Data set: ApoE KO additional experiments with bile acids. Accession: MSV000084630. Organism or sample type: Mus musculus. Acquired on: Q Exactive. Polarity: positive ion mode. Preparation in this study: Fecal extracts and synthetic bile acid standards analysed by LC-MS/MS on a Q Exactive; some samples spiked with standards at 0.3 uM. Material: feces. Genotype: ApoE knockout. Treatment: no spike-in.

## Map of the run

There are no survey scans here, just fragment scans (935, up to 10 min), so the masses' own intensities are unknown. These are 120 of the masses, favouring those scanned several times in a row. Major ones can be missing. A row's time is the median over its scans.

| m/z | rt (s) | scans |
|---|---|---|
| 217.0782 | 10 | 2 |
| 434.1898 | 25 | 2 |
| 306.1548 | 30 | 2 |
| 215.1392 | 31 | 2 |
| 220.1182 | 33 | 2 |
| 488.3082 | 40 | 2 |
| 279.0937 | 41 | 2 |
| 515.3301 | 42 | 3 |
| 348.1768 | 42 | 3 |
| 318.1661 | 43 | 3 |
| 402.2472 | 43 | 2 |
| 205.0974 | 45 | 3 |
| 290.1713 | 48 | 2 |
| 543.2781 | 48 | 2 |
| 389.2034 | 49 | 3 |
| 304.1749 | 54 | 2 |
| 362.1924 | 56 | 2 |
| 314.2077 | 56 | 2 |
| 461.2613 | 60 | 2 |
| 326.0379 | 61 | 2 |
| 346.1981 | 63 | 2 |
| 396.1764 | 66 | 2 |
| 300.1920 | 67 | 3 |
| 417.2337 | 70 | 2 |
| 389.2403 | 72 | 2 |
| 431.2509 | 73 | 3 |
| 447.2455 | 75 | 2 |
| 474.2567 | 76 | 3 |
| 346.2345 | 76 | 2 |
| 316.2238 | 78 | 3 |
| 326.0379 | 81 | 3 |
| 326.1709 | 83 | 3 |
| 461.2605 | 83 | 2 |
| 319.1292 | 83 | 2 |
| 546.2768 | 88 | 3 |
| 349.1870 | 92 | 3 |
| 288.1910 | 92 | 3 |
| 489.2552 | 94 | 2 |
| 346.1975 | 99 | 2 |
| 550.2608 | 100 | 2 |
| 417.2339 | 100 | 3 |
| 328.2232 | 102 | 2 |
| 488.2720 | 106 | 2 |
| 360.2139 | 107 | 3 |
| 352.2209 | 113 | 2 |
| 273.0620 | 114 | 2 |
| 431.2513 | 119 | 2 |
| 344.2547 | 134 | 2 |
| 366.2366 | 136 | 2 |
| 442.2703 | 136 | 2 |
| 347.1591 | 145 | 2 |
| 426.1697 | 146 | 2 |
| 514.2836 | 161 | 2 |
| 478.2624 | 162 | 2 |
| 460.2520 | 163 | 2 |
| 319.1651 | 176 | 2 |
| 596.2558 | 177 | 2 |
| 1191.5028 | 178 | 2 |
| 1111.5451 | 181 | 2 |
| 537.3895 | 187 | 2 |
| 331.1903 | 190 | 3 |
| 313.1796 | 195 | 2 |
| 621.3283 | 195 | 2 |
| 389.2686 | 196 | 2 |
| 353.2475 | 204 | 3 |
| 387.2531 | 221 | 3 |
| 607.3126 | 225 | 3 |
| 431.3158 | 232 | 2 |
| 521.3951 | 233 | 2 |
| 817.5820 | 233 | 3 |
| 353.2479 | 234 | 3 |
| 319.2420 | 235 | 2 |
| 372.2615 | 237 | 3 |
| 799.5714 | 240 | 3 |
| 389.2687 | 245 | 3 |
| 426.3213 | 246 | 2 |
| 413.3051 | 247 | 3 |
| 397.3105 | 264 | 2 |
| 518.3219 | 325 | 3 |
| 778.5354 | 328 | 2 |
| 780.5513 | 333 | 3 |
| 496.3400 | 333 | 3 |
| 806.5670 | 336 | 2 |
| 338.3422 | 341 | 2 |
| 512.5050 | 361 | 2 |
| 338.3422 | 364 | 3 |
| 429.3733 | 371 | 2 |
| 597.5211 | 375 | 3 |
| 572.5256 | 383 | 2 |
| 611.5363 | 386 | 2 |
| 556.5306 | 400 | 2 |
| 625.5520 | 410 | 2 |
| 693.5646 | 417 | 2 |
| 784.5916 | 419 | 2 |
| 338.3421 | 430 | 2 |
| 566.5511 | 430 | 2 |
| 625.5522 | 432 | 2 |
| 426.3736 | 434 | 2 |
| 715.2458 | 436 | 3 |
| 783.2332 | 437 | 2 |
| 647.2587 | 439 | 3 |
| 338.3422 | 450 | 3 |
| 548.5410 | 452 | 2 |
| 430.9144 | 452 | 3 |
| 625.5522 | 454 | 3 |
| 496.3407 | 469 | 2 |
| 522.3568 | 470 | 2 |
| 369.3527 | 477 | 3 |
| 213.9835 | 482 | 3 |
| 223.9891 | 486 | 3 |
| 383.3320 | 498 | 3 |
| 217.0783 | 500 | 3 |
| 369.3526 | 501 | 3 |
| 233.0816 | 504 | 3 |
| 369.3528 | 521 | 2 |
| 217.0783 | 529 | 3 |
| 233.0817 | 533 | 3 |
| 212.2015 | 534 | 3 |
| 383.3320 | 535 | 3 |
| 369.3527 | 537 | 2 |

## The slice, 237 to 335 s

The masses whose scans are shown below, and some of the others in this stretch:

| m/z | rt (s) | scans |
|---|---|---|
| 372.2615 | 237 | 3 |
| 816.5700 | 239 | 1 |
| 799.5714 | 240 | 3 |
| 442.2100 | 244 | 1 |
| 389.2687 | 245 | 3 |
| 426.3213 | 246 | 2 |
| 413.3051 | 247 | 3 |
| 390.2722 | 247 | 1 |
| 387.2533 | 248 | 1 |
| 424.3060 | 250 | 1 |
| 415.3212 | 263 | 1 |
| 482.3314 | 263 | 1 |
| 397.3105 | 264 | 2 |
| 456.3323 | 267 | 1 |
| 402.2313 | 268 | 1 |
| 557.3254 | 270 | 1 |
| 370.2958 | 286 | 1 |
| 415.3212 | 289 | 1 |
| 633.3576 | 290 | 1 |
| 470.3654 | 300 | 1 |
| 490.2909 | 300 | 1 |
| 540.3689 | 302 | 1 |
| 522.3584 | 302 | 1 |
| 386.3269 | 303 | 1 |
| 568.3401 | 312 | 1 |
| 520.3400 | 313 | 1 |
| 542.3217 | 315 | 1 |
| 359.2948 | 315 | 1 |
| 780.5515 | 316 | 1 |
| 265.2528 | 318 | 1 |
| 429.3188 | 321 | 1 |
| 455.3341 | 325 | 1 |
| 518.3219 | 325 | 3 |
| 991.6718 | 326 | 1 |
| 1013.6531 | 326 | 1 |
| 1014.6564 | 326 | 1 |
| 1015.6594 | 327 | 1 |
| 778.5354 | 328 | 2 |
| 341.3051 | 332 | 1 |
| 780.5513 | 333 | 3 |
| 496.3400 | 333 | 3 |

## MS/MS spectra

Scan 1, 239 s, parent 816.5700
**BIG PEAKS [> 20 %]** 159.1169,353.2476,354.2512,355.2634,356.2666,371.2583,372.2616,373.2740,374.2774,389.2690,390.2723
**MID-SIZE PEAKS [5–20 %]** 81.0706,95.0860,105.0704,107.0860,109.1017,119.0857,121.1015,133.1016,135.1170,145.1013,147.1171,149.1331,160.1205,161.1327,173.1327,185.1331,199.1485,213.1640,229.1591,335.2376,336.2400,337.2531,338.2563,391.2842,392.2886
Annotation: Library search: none. No formula scored well. Low-mass fragments fit 173.1327 C13H17+, 161.1327 C12H17+, 159.1169 C12H15+, 149.1331 C11H17+, 147.1171 C11H15+, 145.1013 C11H13+, 135.1170 C10H15+, 133.1016 C10H13+, 121.1015 C9H13+, 119.0857 C9H11+, 109.1017 C8H13+, 107.0860 C8H11+, 105.0704 C8H9+, 95.0860 C7H11+, 81.0706 C6H9+.

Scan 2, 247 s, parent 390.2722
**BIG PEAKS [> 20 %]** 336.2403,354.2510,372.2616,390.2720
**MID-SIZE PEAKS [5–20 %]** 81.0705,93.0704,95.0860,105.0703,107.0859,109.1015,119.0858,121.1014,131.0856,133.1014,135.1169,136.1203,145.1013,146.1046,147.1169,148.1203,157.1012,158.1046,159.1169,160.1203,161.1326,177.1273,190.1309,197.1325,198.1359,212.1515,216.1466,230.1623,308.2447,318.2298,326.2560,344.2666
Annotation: Composition C24H37O4+; not identified further. The selected precursor is its M+1 isotope peak.

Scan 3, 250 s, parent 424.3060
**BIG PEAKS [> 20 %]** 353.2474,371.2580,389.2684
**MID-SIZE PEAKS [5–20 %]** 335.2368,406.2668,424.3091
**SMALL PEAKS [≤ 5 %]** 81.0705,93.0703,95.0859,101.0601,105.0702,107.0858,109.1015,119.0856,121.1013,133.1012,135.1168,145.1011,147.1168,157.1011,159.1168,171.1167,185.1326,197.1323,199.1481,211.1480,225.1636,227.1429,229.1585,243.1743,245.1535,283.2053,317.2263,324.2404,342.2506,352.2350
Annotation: [M+NH4]+ of C24H38O5; probably CC(CCC(=O)O)C1CCC2C3C(=O)C(O)C4CC(O)CCC4(C)C3CCC12C or a near isomer. Likely class: Steroids and steroid derivatives.
Chance of each structure for C24H38O5 [M+NH4]+:
  CC(CCC(=O)O)C1CCC2C3C(=O)C(O)C4CC(O)CCC4(C)C3CCC12C 0.14
  not listed 0.86
Assigned peaks:
  424.3091 C24H42NO5+ precursor
  389.2684 C24H37O4+ (loss of H2O + NH3)
  371.2580 C24H35O3+ (loss of 2 H2O + NH3)
  353.2474 C24H33O2+
  335.2368 C24H31O+
  211.1480 C16H19+
  159.1168 C12H15+
  95.0859 C7H11+

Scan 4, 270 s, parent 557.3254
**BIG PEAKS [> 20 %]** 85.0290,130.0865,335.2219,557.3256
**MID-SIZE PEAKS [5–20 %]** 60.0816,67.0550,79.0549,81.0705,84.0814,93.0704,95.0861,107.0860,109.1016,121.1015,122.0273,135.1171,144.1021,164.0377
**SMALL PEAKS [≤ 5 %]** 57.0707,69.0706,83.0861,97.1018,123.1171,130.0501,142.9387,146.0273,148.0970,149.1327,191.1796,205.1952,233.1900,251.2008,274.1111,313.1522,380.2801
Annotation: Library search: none. Formula candidates: C28H49N2O7S+ 0.11. Low-mass fragments fit 144.1021 C7H14NO2+, 135.1171 C10H15+, 130.0865 C6H12NO2+, 121.1015 C9H13+, 109.1016 C8H13+, 107.0860 C8H11+, 95.0861 C7H11+, 93.0704 C7H9+, 85.0290 C4H5O2+, 84.0814 C5H10N+, 81.0705 C6H9+, 79.0549 C6H7+, 67.0550 C5H7+. Commonly read as 85.0290 (the acylcarnitine marker), though other structures fit.

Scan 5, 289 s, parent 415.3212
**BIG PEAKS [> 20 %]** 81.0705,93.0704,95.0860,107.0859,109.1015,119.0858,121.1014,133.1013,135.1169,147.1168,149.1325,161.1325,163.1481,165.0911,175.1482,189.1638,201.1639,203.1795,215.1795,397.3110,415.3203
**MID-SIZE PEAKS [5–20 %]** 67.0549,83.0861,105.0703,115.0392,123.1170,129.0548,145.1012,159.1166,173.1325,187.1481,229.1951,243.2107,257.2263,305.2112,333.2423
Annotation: Composition C27H43O3+; not identified further. Likely class: Steroids and steroid derivatives.
Assigned peaks:
  415.3203 C27H43O3+ precursor
  397.3110 C27H41O2+ (loss of H2O)
  333.2423 C21H33O3+ (loss of C6H10)
  305.2112 C19H29O3+
  257.2263 C19H29+
  243.2107 C18H27+
  229.1951 C17H25+
  215.1795 C16H23+
  203.1795 C15H23+
  201.1639 C15H21+
  189.1638 C14H21+
  187.1481 C14H19+
  175.1482 C13H19+
  173.1325 C13H17+
  165.0911 C10H13O2+
  163.1481 C12H19+
  161.1325 C12H17+
  159.1166 C12H15+
  149.1325 C11H17+
  147.1168 C11H15+
  145.1012 C11H13+
  135.1169 C10H15+
  133.1013 C10H13+
  129.0548 C6H9O3+
  123.1170 C9H15+
  121.1014 C9H13+
  119.0858 C9H11+
  115.0392 C5H7O3+
  109.1015 C8H13+
  107.0859 C8H11+
  105.0703 C8H9+
  95.0860 C7H11+
  93.0704 C7H9+
  83.0861 C6H11+
  81.0705 C6H9+
  67.0549 C5H7+

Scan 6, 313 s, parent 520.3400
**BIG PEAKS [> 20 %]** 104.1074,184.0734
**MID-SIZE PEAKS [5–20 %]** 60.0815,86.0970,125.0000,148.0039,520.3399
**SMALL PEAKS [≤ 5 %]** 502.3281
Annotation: lysophosphatidylcholine; LPC 18:2; C26H50NO7P; [M+H]+. Double-bond position and branching are not determined.
Assigned peaks:
  520.3399 C26H51NO7P+ precursor
  502.3281 C26H49NO6P+ (loss of H2O)
  184.0734 C5H15NO4P+
  125.0000 C2H6O4P+
  104.1074 C5H14NO+
  86.0970 C5H12N+
  60.0815 C3H10N+

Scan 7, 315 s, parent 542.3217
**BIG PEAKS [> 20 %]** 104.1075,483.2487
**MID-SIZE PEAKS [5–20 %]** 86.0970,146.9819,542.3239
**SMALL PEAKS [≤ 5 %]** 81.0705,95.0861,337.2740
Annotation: Elutes with scan 6, and the two masses fit one molecule, C26H50NO7P, as [M+H]+ there and [M+Na]+ here. So this ion is probably C26H50NNaO7P+.
Assigned peaks:
  542.3239 C26H50NNaO7P+ precursor
  483.2487 C23H41NaO7P+ (loss of C3H9N)
  337.2740 C21H37O3+
  146.9819 C2H5NaO4P+
  104.1075 C5H14NO+
  86.0970 C5H12N+

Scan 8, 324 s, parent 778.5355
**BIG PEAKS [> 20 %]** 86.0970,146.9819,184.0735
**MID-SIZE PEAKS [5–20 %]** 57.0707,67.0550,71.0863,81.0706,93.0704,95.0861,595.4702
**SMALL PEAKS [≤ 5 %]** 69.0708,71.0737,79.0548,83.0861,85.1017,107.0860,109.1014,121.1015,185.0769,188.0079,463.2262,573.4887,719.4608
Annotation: Likely formula C42H78NO8P ([M+Na]+, ion C42H78NNaO8P+). Likely class: Glycerophospholipids.
Assigned peaks:
  146.9819 C2H5NaO4P+
  109.1014 C8H13+
  95.0861 C7H11+
  93.0704 C7H9+
  86.0970 C5H12N+
  81.0706 C6H9+
  71.0863 C5H11+
  67.0550 C5H7+
  57.0707 C4H9+

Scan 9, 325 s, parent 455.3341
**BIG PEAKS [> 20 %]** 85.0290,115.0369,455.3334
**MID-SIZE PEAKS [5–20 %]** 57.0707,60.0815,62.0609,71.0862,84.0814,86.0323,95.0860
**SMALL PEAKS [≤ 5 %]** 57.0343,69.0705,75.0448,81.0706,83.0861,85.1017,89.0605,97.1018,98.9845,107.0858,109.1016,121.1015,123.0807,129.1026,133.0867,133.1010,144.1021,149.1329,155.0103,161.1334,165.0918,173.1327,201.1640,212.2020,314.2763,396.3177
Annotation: Likely formula C24H48O6 ([M+Na]+, ion C24H48NaO6+).
Assigned peaks:
  455.3334 C24H48NaO6+ precursor
  115.0369 C3H8NaO3+
  95.0860 C7H11+
  85.0290 C4H5O2+
  81.0706 C6H9+
  75.0448 C3H7O2+
  71.0862 C5H11+
  57.0707 C4H9+

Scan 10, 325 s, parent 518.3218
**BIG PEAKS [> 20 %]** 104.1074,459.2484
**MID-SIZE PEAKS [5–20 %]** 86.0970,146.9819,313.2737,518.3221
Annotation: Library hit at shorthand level: LPC 16:0 | C24H50NO7P | [M+Na]+.
Assigned peaks:
  518.3221 C24H50NNaO7P+ precursor
  459.2484 C21H41NaO7P+ (loss of C3H9N)
  313.2737 C19H37O3+
  146.9819 C2H5NaO4P+
  104.1074 C5H14NO+
  86.0970 C5H12N+

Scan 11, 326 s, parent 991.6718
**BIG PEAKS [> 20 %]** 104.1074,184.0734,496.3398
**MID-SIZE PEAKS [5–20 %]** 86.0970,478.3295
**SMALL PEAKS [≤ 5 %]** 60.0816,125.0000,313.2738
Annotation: Comes out with scan 10, and together they fit one molecule, C24H50NO7P, as [M+Na]+ there and [2M+H]+ here. That would make the ion C48H101N2O14P2+.
Assigned peaks:
  496.3398 C24H51NO7P+
  478.3295 C24H49NO6P+
  184.0734 C5H15NO4P+
  125.0000 C2H6O4P+
  104.1074 C5H14NO+
  86.0970 C5H12N+
  60.0816 C3H10N+

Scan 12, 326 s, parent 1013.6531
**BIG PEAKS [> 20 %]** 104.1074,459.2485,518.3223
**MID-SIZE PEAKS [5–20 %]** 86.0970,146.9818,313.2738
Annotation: Elutes with scan 10, and the two masses fit one molecule, C24H50NO7P, as [M+Na]+ there and [2M+Na]+ here. The ion is then C48H100N2NaO14P2+.
Assigned peaks:
  518.3223 C24H50NNaO7P+
  146.9818 C2H5NaO4P+
  104.1074 C5H14NO+
  86.0970 C5H12N+

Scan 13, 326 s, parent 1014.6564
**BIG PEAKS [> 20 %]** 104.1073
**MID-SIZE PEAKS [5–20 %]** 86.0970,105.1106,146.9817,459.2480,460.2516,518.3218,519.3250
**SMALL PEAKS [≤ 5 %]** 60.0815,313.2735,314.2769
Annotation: Composition C48H100N2NaO14P2+; not identified further. The selected precursor is its M+1 isotope peak.

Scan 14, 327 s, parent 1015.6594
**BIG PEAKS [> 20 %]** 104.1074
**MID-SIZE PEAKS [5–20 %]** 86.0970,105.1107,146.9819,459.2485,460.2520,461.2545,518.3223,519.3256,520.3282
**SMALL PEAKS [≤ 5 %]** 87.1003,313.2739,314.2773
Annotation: Tentative composition C48H100N2NaO14P2+. The selected precursor is its M+2 isotope peak.

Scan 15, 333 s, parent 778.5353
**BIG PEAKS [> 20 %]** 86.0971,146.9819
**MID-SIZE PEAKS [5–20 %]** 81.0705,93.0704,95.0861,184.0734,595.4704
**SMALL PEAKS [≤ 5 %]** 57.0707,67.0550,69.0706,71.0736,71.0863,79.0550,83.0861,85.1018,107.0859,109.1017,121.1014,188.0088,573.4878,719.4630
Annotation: Lipid PC 34:3 (C42H78NO8P, [M+Na]+); chains and positions are not fixed.
Assigned peaks:
  146.9819 C2H5NaO4P+
  95.0861 C7H11+
  93.0704 C7H9+
  86.0971 C5H12N+
  81.0705 C6H9+
  71.0863 C5H11+
  67.0550 C5H7+
  57.0707 C4H9+

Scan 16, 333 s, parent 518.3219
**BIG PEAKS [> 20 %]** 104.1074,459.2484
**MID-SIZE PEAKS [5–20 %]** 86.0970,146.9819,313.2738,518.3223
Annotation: LPC 16:0, C24H50NO7P, [M+Na]+ (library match). Branching and the place of the chain on the backbone are not determined. Belongs to lysophosphatidylcholine.
Assigned peaks:
  518.3223 C24H50NNaO7P+ precursor
  459.2484 C21H41NaO7P+ (loss of C3H9N)
  313.2738 C19H37O3+
  146.9819 C2H5NaO4P+
  104.1074 C5H14NO+
  86.0970 C5H12N+

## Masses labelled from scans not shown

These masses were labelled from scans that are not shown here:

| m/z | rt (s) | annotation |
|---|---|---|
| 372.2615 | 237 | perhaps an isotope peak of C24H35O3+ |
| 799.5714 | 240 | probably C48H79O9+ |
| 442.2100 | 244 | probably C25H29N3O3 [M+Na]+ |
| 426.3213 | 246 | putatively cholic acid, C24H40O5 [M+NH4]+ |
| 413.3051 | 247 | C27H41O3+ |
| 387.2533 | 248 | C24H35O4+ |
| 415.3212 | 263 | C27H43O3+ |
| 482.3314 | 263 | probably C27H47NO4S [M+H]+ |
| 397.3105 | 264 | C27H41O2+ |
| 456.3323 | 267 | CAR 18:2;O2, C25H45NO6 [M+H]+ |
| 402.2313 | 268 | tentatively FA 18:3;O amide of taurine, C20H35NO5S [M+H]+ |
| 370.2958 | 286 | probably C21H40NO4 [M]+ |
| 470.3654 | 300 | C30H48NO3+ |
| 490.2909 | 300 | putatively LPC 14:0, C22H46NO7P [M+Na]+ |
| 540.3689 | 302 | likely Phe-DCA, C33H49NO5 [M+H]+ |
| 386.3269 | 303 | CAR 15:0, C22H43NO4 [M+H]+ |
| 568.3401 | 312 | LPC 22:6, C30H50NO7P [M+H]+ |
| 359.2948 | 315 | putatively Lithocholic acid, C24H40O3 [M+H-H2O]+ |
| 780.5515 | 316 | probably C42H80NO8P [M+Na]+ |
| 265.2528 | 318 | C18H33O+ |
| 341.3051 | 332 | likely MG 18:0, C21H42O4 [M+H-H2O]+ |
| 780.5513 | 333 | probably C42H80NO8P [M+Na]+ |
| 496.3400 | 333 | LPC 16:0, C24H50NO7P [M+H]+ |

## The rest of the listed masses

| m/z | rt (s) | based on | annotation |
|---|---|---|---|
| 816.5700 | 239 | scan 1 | unknown |
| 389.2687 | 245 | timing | probably [M+H-H2O]+ of the molecule that gives 424.3060 (C24H38O5) |
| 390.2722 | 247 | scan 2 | perhaps an isotope peak of C24H37O4+ |
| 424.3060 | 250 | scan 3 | likely CC(CCC(=O)O)C1CCC2C3C(=O)C(O)C4CC(O)CCC4(C)C3CCC12C or an isomer, C24H38O5 [M+NH4]+ |
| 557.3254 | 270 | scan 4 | unknown |
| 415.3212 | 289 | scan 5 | C27H43O3+ |
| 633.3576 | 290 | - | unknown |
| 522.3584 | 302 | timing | probably [M+H-H2O]+ of the molecule that gives 540.3689 (likely Phe-DCA) |
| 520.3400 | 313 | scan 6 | LPC 18:2, C26H50NO7P [M+H]+ |
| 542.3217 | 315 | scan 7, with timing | probably [M+Na]+ of the molecule that gives 520.3400 (LPC 18:2) |
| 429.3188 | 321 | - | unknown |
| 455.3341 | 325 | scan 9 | probably C24H48O6 [M+Na]+ |
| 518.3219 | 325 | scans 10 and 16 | putatively LPC 16:0, C24H50NO7P [M+Na]+ |
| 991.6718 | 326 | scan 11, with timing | probably [2M+H]+ of the molecule that gives 518.3219 (putatively LPC 16:0) |
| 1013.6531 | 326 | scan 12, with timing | probably [2M+Na]+ of the molecule that gives 518.3219 (putatively LPC 16:0) |
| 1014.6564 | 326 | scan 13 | perhaps an isotope peak of C48H100N2NaO14P2+ |
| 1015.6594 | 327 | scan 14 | perhaps an isotope peak of C48H100N2NaO14P2+ |
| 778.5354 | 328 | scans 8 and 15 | PC 34:3, C42H78NO8P [M+Na]+ |

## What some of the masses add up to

- At 250 s, 2 masses probably come from one molecule, likely CC(CCC(=O)O)C1CCC2C3C(=O)C(O)C4CC(O)CCC4(C)C3CCC12C or an isomer (C24H38O5): 424.3060 [M+NH4]+ and 389.2687 [M+H-H2O]+.
- At 302 s, 2 masses probably come from one molecule, likely Phe-DCA (C33H49NO5): 540.3689 [M+H]+ and 522.3584 [M+H-H2O]+.
- At 313 s, 2 masses probably come from one molecule, LPC 18:2 (C26H50NO7P): 520.3400 [M+H]+ and 542.3217 [M+Na]+.
- At 325 s, 3 masses probably come from one molecule, putatively LPC 16:0 (C24H50NO7P): 518.3219 [M+Na]+, 991.6718 [2M+H]+ and 1013.6531 [2M+Na]+.